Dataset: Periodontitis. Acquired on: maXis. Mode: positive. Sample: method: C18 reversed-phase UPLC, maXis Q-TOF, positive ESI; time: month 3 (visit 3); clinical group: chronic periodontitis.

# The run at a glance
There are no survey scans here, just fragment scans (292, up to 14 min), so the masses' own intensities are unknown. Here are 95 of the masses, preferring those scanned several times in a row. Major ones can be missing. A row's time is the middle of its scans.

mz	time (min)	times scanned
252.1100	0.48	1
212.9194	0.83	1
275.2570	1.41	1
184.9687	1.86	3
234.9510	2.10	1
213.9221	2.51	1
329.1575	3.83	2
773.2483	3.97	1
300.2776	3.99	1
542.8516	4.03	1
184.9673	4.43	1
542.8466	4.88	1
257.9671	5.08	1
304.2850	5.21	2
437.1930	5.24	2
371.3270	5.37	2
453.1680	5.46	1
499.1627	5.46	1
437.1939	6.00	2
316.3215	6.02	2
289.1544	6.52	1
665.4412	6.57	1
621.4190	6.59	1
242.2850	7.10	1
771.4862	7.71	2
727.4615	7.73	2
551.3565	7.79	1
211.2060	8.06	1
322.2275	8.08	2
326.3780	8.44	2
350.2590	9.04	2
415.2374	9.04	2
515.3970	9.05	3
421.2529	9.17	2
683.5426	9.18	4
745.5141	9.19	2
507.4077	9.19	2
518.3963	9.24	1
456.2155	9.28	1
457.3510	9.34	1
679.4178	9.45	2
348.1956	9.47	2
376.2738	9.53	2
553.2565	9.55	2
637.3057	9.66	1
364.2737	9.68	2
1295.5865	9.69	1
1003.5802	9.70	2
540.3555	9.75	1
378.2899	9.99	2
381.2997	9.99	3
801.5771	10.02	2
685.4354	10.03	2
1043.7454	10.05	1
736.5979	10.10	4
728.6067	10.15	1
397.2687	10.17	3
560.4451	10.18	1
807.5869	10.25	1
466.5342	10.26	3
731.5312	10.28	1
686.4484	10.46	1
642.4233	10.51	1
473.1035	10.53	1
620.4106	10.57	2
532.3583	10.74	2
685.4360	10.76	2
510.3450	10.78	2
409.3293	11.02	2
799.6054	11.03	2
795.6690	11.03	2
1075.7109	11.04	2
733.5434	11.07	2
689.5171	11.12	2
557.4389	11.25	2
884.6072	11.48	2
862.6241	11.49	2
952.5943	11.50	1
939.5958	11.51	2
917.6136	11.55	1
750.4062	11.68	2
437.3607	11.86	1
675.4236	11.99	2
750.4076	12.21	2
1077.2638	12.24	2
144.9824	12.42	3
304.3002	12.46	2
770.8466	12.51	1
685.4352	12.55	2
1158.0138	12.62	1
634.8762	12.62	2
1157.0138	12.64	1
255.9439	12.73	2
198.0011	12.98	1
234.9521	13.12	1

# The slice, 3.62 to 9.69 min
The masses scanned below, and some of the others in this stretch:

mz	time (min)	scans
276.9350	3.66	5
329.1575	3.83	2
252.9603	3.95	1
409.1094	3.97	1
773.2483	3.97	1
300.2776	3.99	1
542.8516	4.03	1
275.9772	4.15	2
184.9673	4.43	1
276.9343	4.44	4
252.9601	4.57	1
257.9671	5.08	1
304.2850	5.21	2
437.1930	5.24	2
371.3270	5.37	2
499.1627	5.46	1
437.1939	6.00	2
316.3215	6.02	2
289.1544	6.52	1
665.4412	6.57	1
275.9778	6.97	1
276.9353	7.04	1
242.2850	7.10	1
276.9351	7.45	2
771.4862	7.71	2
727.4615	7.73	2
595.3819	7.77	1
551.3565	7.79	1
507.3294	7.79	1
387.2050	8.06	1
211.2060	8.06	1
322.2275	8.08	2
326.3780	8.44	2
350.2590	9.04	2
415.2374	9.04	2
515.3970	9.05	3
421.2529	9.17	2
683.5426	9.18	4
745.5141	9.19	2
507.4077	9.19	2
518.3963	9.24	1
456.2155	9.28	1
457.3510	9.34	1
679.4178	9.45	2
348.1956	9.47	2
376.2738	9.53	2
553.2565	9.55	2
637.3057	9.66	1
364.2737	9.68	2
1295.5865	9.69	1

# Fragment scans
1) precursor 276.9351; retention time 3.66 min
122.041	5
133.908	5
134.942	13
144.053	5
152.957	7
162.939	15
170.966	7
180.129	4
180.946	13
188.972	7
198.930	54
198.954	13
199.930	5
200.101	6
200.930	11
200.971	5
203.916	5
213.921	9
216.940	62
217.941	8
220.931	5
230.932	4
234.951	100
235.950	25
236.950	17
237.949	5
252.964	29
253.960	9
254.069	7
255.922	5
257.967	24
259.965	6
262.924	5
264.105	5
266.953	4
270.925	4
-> Likely inorganic or metal-containing ion. Estimated probability 0.80.

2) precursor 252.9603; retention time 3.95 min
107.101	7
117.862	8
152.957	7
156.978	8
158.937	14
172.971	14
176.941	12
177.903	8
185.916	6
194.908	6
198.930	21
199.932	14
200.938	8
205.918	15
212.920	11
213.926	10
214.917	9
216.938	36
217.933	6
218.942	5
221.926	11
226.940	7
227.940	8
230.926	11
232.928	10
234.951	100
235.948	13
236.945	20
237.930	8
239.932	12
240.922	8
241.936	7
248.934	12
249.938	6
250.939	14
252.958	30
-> Precursor loses H2O to 234.951, 2 H2O to 216.938, 3 H2O to 198.930.

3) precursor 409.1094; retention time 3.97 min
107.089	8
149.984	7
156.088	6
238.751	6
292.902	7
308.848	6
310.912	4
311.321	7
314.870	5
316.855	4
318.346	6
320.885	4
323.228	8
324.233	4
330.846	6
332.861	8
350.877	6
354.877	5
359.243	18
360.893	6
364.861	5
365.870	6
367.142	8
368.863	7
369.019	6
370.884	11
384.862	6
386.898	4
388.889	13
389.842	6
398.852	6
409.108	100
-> The ion is C22H18N4NaOS+. This ion alone may not settle the call.

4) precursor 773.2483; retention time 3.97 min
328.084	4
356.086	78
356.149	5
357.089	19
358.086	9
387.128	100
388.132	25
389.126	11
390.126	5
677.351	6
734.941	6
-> Ion formula probably C44H37N8O2S2+. Estimated probability 0.79. Likely class: Thioethers.

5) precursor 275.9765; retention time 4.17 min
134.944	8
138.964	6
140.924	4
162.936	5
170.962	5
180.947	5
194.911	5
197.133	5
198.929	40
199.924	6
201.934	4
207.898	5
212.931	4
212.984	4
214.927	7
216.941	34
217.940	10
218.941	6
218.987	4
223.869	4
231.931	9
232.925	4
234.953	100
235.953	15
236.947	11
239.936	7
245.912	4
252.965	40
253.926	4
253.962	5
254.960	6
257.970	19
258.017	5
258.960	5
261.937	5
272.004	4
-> Likely inorganic or metal-containing ion. Estimated probability 0.80.

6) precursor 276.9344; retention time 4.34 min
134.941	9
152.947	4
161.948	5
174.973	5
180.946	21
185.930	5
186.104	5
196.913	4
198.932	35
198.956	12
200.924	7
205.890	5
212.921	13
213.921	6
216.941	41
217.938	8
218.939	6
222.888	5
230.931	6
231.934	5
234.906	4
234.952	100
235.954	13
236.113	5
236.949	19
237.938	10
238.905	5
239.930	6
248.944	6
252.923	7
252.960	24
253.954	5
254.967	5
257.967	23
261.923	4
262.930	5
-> Likely inorganic or metal-containing ion. Estimated probability 0.80.

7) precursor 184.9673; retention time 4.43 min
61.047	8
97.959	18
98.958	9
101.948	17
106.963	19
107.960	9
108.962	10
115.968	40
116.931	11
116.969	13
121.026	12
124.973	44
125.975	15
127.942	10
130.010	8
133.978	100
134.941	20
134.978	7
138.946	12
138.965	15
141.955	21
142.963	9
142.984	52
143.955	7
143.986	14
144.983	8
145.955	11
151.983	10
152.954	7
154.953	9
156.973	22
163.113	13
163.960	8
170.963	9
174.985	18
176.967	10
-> Likely inorganic or metal-containing ion. Estimated probability 0.80.

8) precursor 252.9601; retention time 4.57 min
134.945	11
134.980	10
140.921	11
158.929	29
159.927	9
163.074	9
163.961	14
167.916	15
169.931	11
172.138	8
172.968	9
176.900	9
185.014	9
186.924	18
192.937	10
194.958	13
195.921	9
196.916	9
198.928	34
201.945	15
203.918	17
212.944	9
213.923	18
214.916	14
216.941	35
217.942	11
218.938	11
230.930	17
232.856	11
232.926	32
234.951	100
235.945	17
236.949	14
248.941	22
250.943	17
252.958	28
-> Precursor loses H2O to 234.951, 2 H2O to 216.941, 3 H2O to 198.928.

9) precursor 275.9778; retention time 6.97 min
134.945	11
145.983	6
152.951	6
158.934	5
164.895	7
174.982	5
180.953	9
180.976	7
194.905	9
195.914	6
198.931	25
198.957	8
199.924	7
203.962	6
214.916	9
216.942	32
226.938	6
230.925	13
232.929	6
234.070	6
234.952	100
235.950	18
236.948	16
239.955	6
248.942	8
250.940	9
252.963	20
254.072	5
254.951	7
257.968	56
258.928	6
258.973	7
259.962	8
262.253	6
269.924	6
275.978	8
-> Likely inorganic or metal-containing ion. Estimated probability 0.80.

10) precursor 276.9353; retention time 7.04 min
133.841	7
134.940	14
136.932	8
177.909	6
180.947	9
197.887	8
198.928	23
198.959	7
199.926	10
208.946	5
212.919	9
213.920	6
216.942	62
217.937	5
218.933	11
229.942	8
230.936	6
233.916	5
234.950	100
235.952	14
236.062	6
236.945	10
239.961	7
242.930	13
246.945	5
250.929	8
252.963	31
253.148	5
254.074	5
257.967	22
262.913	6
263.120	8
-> Likely inorganic or metal-containing ion. Estimated probability 0.80.

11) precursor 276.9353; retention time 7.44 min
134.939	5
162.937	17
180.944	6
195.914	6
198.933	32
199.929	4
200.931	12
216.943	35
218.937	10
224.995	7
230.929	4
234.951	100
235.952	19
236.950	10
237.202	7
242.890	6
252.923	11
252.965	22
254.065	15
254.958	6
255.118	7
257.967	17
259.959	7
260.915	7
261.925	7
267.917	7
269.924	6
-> Likely inorganic or metal-containing ion. Estimated probability 0.80.

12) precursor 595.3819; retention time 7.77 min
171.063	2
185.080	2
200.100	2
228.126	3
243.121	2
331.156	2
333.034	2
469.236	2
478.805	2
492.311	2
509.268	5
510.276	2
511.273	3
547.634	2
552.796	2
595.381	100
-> Ion formula probably C33H55O9+. This scan alone may not settle the call.

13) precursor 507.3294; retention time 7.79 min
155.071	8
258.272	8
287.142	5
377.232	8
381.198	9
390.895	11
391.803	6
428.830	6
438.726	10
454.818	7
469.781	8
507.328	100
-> Ion formula probably C29H47O7+. This scan alone may not settle the call.

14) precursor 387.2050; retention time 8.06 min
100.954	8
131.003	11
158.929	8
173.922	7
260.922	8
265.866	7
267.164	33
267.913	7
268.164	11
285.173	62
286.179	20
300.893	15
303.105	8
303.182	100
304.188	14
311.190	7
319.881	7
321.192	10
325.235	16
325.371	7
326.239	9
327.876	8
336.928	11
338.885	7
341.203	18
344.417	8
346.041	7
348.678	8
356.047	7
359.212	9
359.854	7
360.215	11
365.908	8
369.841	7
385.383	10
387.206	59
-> Formula candidates: C17H31N4O4S+, score 0.10. Precursor loses CH2O2 to 341.203.

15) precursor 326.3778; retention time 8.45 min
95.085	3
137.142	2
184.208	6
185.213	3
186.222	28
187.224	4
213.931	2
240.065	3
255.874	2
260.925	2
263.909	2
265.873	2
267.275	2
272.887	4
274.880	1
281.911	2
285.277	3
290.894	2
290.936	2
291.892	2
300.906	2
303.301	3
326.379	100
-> Likely Didecyl-dimethylammonium, CCCCCCCCCC[N+](C)(C)CCCCCCCCCC or a close isomer (C22H48N, [M]+). Estimated probability 0.85. Likely class: Organonitrogen compounds.
Peaks:
m/z 326.379 C22H48N+ precursor
m/z 186.222 C12H28N+
m/z 184.208 C12H26N+
Possible structures for C22H48N [M]+ (probability):
Didecyl-dimethylammonium, CCCCCCCCCC[N+](C)(C)CCCCCCCCCC (33%)
other (67%)

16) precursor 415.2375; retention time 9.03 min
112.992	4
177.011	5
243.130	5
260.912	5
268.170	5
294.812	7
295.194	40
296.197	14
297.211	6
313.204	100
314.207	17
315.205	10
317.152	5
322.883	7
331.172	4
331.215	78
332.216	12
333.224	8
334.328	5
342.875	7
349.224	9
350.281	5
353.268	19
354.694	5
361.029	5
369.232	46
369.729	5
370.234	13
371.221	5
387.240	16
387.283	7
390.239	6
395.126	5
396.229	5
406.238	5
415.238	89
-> Formula candidates: C19H35N4O4S+, score 0.12. Precursor loses CH2O2 to 369.232.

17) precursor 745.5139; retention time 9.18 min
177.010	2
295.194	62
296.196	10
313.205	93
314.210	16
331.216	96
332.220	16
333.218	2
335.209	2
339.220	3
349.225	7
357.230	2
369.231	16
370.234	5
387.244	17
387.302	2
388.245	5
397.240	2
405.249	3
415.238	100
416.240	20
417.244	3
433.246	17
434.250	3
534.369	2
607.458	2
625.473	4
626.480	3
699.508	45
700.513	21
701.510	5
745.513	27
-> Formula candidates: C46H69N2O6+, score 0.13. Precursor loses CH2O2 to 699.508.

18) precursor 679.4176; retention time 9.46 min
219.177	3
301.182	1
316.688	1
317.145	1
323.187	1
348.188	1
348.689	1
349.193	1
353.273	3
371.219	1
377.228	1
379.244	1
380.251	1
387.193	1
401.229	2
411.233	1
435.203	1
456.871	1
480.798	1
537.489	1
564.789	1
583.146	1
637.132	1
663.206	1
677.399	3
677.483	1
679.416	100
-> Tentatively CC(C)(C)c1cc(CCC(=O)OCC(CO)(CO)COC(=O)CCc2cc(C(C)(C)C)c(O)c(C(C)(C)C)c2)cc(C(C)(C)C)c1O (C39H60O8, [M+Na]+). Estimated probability 0.54. Likely class: Benzene and substituted derivatives. This ion alone may not settle the call.
Peaks:
m/z 679.416 C39H60NaO8+ precursor
m/z 411.233 C20H36NaO7+
m/z 387.193 C24H28NaO3+
m/z 379.244 C20H36NaO5+
m/z 377.228 C20H34NaO5+
m/z 353.273 C21H37O4+
m/z 301.182 C19H25O3+
m/z 219.177 C15H23O+

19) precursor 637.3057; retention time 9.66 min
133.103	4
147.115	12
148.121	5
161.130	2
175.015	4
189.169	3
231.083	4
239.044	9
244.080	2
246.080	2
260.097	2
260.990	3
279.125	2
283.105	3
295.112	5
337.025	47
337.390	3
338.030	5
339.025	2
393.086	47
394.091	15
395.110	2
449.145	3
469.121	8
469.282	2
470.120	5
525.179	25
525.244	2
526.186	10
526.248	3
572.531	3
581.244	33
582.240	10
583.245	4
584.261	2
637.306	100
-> Ion formula probably C33H51O8P2+. Estimated probability 0.58.
Peaks:
m/z 637.306 C33H51O8P2+ precursor
m/z 581.244 C29H43O8P2+ loss of C4H8
m/z 525.179 C25H35O8P2+
m/z 469.121 C21H27O8P2+
m/z 449.145 C19H31O8P2+
m/z 393.086 C15H23O8P2+
m/z 260.990 C5H11O8P2+
m/z 231.083 C17H11O+
m/z 175.015 C6H8O4P+
m/z 133.103 C10H13+
Possible structures for C33H50O8P2 [M+H]+ (probability):
CC(C)(C)c1ccc(OP2(=O)OCC3(CO2)COP(=O)(Oc2ccc(C(C)(C)C)cc2C(C)(C)C)OC3)c(C(C)(C)C)c1 (47%)
other (53%)

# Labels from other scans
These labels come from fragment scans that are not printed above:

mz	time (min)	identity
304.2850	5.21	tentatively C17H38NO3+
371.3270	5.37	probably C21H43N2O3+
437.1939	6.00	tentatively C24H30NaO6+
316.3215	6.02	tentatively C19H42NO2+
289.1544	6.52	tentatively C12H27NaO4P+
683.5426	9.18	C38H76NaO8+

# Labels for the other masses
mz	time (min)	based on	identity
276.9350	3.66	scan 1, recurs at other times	probably an inorganic or metal-containing ion (perhaps background, or a peak's tail)
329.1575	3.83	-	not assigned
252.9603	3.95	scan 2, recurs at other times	not assigned (perhaps background, or a peak's tail)
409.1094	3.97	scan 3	probably C22H18N4NaOS+
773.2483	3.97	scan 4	tentatively C44H37N8O2S2+
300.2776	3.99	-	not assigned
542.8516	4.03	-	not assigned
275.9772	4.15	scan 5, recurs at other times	probably an inorganic or metal-containing ion (perhaps background, or a peak's tail)
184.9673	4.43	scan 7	probably an inorganic or metal-containing ion
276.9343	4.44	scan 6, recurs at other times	probably an inorganic or metal-containing ion (perhaps background, or a peak's tail)
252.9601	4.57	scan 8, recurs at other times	not assigned (perhaps background, or a peak's tail)
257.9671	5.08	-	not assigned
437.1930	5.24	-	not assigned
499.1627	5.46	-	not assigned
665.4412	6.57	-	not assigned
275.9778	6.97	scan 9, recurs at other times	probably an inorganic or metal-containing ion (perhaps background, or a peak's tail)
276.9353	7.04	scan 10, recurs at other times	probably an inorganic or metal-containing ion (perhaps background, or a peak's tail)
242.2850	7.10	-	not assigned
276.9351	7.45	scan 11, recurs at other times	probably an inorganic or metal-containing ion (perhaps background, or a peak's tail)
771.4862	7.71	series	probably an ethoxylated polymer, in a series 44.026 Da apart in neutral mass
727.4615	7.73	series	probably an ethoxylated polymer, in a series 44.026 Da apart in neutral mass
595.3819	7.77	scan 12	tentatively C33H55O9+, in a PEG-type series, so probably a contaminant
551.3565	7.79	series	probably an ethoxylated polymer, in a series 44.026 Da apart in neutral mass
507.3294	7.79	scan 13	tentatively C29H47O7+, in a PEG-type series, so probably a contaminant
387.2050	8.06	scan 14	not assigned
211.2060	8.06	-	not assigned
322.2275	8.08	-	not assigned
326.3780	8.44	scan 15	likely Didecyl-dimethylammonium or an isomer, C22H48N [M]+, usually a lab contaminant
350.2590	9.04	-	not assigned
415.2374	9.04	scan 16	not assigned
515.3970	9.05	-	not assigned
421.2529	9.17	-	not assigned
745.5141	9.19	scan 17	not assigned
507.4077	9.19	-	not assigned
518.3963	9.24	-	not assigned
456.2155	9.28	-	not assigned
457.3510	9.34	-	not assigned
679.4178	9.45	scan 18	tentatively CC(C)(C)c1cc(CCC(=O)OCC(CO)(CO)COC(=O)CCc2cc(C(C)(C)C)c(O)c(C(C)(C)C)c2)cc(C(C)(C)C)c1O, C39H60O8 [M+Na]+, usually a lab contaminant
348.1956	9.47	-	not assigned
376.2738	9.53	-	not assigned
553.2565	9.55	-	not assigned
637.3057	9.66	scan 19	tentatively C33H51O8P2+
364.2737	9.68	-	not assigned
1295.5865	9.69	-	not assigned